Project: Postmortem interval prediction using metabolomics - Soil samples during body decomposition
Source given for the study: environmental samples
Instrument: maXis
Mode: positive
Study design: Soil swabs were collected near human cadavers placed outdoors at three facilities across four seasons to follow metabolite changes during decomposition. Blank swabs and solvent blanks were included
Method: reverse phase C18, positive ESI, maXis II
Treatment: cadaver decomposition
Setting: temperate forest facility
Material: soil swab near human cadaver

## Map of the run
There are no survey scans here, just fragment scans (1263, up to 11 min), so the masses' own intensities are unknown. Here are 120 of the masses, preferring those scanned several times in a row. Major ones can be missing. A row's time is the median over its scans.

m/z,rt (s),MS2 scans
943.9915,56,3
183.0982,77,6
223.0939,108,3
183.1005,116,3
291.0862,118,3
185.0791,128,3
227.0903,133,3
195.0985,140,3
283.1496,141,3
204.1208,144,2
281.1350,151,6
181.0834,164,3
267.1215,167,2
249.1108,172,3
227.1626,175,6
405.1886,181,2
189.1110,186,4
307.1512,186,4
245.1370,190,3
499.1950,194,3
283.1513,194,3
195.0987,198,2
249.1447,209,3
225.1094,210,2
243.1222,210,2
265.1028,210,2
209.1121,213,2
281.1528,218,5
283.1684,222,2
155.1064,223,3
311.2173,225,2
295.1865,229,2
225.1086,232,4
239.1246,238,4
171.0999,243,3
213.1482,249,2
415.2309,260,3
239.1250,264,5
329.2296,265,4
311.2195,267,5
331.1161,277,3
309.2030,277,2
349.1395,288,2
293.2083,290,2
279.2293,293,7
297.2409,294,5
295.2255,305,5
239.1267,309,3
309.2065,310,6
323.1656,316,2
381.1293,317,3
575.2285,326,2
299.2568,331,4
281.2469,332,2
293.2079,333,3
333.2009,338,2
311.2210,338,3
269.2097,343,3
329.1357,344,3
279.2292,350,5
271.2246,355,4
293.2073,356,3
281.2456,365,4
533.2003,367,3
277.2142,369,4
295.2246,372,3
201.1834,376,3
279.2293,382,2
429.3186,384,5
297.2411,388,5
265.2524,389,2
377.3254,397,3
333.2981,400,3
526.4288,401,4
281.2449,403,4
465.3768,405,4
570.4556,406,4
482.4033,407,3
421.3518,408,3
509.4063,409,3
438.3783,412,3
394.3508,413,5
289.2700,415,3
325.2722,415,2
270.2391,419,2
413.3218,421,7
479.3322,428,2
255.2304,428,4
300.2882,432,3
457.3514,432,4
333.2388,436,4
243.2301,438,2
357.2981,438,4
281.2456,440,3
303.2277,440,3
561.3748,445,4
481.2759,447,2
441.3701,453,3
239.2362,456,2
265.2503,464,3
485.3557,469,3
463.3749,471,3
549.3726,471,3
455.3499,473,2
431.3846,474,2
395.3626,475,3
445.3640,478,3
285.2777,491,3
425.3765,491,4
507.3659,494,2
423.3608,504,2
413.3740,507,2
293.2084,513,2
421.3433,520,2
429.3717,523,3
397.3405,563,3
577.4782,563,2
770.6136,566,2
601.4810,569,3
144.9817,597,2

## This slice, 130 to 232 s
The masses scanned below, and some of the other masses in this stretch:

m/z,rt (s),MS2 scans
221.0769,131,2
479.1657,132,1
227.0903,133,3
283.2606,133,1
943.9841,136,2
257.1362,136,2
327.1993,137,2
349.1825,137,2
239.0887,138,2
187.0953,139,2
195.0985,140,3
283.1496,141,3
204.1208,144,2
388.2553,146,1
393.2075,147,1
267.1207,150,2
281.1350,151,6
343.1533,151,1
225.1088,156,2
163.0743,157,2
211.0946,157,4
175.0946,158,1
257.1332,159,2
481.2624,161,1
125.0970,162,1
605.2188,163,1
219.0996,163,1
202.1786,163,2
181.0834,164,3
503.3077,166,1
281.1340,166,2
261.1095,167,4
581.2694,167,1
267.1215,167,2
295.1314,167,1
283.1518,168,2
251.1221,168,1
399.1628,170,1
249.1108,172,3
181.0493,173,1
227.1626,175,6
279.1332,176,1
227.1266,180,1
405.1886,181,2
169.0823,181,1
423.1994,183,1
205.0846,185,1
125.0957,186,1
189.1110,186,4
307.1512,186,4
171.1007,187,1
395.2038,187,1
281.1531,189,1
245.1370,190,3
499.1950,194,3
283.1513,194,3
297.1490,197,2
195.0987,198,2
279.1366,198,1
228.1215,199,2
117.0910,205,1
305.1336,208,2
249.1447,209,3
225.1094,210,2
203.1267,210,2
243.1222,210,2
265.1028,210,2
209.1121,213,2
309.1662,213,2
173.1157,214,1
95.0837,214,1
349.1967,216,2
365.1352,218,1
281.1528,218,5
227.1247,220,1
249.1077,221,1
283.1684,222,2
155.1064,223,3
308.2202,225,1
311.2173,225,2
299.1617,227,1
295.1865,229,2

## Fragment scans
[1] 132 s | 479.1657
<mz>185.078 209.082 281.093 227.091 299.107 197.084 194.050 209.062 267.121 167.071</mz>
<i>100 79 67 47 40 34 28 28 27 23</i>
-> Losses from the precursor: C6H12O6 to 299.107. Formula candidates: C22H27N2O10+ 0.12.

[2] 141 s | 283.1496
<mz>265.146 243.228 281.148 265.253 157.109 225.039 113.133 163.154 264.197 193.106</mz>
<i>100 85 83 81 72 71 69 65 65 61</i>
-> By mass alone: 163.154 C6H19N4O+, 113.133 C8H17+.

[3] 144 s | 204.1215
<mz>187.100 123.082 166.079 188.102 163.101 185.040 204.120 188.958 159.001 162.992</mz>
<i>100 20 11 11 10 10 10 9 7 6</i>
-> Ion formula C9H18NO4+; adduct and structure open. A better scan would help confirm this. Much of the strong signal is not assigned to this ion.

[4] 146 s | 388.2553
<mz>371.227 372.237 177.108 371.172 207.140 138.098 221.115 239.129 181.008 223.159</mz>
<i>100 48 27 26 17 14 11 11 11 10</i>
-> Best ion formula, uncertain: C16H38NO9+. A better scan would help confirm this.

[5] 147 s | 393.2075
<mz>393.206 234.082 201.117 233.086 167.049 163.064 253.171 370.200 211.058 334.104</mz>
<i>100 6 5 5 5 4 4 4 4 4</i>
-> Ion formula C16H34NaO9+; adduct and structure open. Another ion of the same compound would help confirm this.

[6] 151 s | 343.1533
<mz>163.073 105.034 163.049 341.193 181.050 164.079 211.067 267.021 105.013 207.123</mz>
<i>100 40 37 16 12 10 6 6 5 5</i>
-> Tentatively Di(propylene glycol) dibenzoate, CC(COCC(C)OC(=O)c1ccccc1)OC(=O)c1ccccc1 (C20H22O5, [M+H]+). (p = 0.52).
Assigned peaks:
  m/z 181.050 C9H9O4+
  m/z 163.073 C10H11O2+
  m/z 105.034 C7H5O+
Ranked candidates for C20H22O5 [M+H]+:
  Di(propylene glycol) dibenzoate, CC(COCC(C)OC(=O)c1ccccc1)OC(=O)c1ccccc1 (0.52)
  2-(2-benzoyloxypropoxy)propyl benzoate, CC(COC(=O)c1ccccc1)OCC(C)OC(=O)c1ccccc1 (0.09)
  3-(3-benzoyloxypropoxy)propyl benzoate, O=C(OCCCOCCCOC(=O)c1ccccc1)c1ccccc1 (0.07)
  other (0.32)

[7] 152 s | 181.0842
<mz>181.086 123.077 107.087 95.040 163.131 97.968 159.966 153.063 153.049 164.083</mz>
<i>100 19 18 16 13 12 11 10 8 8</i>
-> Best ion formula, uncertain: C10H13O3+. A better scan would help confirm this.

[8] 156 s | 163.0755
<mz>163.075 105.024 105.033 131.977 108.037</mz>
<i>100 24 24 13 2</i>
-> Best ion formula, uncertain: C10H11O2+.

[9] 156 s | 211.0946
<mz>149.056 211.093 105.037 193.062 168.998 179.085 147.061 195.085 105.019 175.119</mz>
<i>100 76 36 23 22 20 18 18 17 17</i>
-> Losses from the precursor: HCl to 175.119.

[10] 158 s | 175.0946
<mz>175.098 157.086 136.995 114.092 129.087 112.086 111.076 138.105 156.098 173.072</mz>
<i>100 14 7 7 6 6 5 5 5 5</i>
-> Best ion formula, uncertain: C8H15O4+.

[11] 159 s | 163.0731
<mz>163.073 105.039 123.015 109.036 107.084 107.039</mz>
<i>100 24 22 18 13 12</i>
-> Best ion formula, uncertain: C10H11O2+. A better scan would help confirm this.

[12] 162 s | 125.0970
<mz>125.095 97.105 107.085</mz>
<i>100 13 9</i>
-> Ion C8H13O+, likely [M+H]+ of C8H12O; structure open.

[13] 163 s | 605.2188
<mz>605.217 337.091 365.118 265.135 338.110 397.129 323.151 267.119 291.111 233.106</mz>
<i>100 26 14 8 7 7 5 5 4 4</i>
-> Likely Lyoniresinol 9'-glucoside, COc1cc(C2c3c(cc(OC)c(O)c3OC)CC(CO)C2COC2OC(CO)C(O)C(O)C2O)cc(OC)c1O or a close isomer (C28H38O13, [M+Na]+). Another ion of the same compound would help confirm this. (p = 0.80).
Assigned peaks:
  m/z 605.217 C28H38NaO13+ (precursor)
  m/z 365.118 C16H22NaO8+
  m/z 323.151 C17H23O6+
  m/z 291.111 C12H19O8+

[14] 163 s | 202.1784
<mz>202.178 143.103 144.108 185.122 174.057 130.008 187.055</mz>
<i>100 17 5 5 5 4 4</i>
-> Ion formula C11H24NO2+; adduct and structure open. A better scan would help confirm this.

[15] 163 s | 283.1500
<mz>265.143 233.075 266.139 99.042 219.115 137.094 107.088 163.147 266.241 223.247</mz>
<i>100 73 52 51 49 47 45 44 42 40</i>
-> Losses from the precursor: H2O to 265.143, C6H10O4 to 137.094.

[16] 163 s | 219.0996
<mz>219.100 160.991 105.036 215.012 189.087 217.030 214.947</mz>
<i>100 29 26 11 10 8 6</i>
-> Best ion formula, uncertain: C13H15O3+. A better scan would help confirm this.

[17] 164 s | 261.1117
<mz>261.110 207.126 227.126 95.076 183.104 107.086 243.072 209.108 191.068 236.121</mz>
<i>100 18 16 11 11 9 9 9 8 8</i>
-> Best ion formula, uncertain: C13H18NaO4+. Another ion of the same compound would help confirm this.

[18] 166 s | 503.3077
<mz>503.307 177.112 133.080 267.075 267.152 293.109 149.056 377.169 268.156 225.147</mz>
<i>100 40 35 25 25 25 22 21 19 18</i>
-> Best ion formula, uncertain: C22H47O12+. A better scan would help confirm this. Much of the strong signal is not assigned to this ion.

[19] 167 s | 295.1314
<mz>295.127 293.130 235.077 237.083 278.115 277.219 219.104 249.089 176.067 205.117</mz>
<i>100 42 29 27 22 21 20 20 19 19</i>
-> Losses from the precursor: C2H6O to 249.089.

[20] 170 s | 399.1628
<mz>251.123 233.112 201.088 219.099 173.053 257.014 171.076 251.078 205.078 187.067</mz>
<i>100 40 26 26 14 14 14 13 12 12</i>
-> Losses from the precursor: C6H12O6 to 219.099.

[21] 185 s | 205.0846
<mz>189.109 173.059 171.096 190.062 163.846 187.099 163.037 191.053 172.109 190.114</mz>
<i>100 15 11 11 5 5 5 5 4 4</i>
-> Best ion formula, uncertain: C12H13O3+. May be an in-source fragment. Much of the strong signal is not assigned to this ion.

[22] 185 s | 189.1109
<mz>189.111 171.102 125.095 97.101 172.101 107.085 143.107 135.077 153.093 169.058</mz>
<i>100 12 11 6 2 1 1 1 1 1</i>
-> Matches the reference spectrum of Azelaic acid. Formula C9H16O4, ion [M+H]+, structure O=C(O)CCCCCCCC(=O)O.
Assigned peaks:
  m/z 189.111 C9H17O4+ (precursor)
  m/z 171.102 C9H15O3+ loss of H2O
  m/z 143.107 C8H15O2+ loss of CH2O2
  m/z 125.095 C8H13O+ loss of CH2O2 + H2O
  m/z 107.085 C8H11+
  m/z 97.101 C7H13+ loss of C2H4O4

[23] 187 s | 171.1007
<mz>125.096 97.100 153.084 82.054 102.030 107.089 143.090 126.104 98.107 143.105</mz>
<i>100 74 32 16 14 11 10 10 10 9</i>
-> Appears at about the same time as scan 22, and together they fit one molecule, C9H16O4, as [M+H]+ there and [M+H-H2O]+ here. That would make the ion C9H15O3+.
Assigned peaks:
  m/z 143.105 C8H15O2+ loss of CO
  m/z 125.096 C8H13O+ loss of CH2O2
  m/z 97.100 C7H13+ loss of C2H2O3
Ranked candidates for C9H14O3 [M+H]+:
  3-butyl-3-methyloxolane-2,5-dione, CCCCC1(C)CC(=O)OC1=O (0.05)
  3,3,4,4-tetramethyloxane-2,6-dione, CC1(C)CC(=O)OC(=O)C1(C)C (0.05)
  3-methyl-3-propyloxane-2,6-dione, CCCC1(C)CCC(=O)OC1=O (0.03)
  other (0.87)

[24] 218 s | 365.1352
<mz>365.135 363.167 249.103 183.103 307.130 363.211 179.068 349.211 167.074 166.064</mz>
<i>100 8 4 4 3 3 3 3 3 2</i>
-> Ion formula C20H22NaO5+; adduct and structure open. Another ion of the same compound would help confirm this.

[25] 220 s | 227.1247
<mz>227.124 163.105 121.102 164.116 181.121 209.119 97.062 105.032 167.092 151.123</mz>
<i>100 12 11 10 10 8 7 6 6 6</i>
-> Losses from the precursor: CH2O2 to 181.121.

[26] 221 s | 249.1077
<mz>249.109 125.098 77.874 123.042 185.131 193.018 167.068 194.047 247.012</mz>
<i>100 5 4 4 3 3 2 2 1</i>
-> Best ion formula, uncertain: C12H18NaO4+. Another ion of the same compound would help confirm this.

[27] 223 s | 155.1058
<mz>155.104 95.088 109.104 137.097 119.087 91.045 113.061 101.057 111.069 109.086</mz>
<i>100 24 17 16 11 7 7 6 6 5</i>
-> No confident match or formula.

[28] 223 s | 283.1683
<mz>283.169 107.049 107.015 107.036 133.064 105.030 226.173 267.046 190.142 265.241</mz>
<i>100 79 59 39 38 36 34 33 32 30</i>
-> Best ion formula, uncertain: C19H23O2+. Much of the strong signal is not assigned to this ion.

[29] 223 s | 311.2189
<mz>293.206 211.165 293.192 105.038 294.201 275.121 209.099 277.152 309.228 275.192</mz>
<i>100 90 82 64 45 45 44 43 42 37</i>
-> Best ion formula, uncertain: C18H31O4+. A better scan would help confirm this. Much of the strong signal is not assigned to this ion.

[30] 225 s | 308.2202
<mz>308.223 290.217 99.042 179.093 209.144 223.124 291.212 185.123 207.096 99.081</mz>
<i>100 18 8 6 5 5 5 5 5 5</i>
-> Best ion formula, uncertain: C18H30NO3+. A better scan would help confirm this.

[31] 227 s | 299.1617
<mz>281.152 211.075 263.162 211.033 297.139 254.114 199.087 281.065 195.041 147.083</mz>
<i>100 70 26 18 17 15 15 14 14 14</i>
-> Losses from the precursor: H2O to 281.152. Formula candidates: C11H27N2O5S+ 0.13.

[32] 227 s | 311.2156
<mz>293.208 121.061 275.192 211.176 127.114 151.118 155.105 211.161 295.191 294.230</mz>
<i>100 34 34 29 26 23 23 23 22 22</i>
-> Best ion formula, uncertain: C18H29O4+. The selected precursor is its M+2 isotope peak.

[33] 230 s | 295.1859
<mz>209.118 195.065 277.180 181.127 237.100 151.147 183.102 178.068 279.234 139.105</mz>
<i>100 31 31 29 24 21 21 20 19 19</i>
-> Best ion formula, uncertain: C17H27O4+. A better scan would help confirm this.

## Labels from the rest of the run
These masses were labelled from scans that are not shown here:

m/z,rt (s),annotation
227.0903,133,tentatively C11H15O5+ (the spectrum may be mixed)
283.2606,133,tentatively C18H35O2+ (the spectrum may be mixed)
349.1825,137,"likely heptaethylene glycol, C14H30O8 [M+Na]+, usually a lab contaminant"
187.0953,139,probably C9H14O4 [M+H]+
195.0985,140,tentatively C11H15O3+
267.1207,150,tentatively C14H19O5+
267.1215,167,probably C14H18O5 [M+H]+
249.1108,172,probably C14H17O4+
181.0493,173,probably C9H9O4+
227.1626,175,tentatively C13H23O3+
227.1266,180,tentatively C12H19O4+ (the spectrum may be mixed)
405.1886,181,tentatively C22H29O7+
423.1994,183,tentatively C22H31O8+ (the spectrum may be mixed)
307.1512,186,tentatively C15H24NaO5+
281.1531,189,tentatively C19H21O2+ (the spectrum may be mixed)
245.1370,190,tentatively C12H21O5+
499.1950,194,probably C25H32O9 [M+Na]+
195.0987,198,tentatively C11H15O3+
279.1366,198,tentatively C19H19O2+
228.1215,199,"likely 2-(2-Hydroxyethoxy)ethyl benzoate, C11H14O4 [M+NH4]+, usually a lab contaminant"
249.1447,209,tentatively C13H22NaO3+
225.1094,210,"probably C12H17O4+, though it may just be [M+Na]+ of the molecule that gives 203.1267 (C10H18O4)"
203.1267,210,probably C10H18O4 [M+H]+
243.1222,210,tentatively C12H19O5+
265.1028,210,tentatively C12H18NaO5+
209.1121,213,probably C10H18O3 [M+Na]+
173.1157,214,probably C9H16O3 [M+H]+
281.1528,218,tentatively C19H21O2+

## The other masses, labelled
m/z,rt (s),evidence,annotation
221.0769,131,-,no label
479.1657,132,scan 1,no label
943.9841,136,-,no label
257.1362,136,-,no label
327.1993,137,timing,"probably [M+H]+ of the molecule that gives 349.1825 (likely heptaethylene glycol), usually a lab contaminant"
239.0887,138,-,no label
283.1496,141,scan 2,no label
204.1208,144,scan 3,probably C9H18NO4+ (the spectrum may be mixed)
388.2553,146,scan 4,tentatively C16H38NO9+
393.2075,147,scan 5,probably C16H34NaO9+
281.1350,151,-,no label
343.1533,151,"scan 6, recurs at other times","tentatively Di(propylene glycol) dibenzoate, C20H22O5 [M+H]+, usually a lab contaminant (perhaps background, or a peak's tail)"
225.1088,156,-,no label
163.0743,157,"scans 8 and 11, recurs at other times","tentatively C10H11O2+ (perhaps background, or a peak's tail)"
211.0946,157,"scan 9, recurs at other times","no label (perhaps background, or a peak's tail)"
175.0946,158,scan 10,tentatively C8H15O4+
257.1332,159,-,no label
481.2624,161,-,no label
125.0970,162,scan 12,probably C8H12O [M+H]+
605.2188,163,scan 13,"likely Lyoniresinol 9'-glucoside or an isomer, C28H38O13 [M+Na]+"
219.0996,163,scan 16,tentatively C13H15O3+
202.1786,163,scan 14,probably C11H24NO2+
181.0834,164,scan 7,tentatively C10H13O3+
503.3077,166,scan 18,tentatively C22H47O12+ (the spectrum may be mixed)
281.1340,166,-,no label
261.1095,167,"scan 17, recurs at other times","tentatively C13H18NaO4+ (perhaps background, or a peak's tail)"
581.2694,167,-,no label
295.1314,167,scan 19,no label
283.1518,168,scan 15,no label
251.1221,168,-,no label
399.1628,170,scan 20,no label
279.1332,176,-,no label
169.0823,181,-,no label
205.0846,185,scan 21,tentatively C12H13O3+ (the spectrum may be mixed)
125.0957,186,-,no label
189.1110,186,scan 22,"putatively Azelaic acid, C9H16O4 [M+H]+"
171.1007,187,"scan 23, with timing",probably [M+H-H2O]+ of the molecule that gives 189.1110 (putatively Azelaic acid)
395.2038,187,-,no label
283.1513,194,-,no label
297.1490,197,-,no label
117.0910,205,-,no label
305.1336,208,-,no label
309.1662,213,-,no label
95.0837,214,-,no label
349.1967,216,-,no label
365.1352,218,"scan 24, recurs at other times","probably C20H22NaO5+ (perhaps background, or a peak's tail)"
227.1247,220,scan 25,no label
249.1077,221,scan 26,tentatively C12H18NaO4+
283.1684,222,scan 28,tentatively C19H23O2+ (the spectrum may be mixed)
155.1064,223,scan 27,no label
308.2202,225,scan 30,tentatively C18H30NO3+
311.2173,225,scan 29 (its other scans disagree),tentatively C18H31O4+ (the spectrum may be mixed)
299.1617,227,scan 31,no label
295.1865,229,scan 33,tentatively C17H27O4+

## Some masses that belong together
- At 137 s, 2 masses probably come from one molecule, likely heptaethylene glycol (C14H30O8), usually a lab contaminant: 349.1825 [M+Na]+ and 327.1993 [M+H]+.
- At 186 s, 2 masses probably come from one molecule, putatively Azelaic acid (C9H16O4): 189.1110 [M+H]+ and 171.1007 [M+H-H2O]+.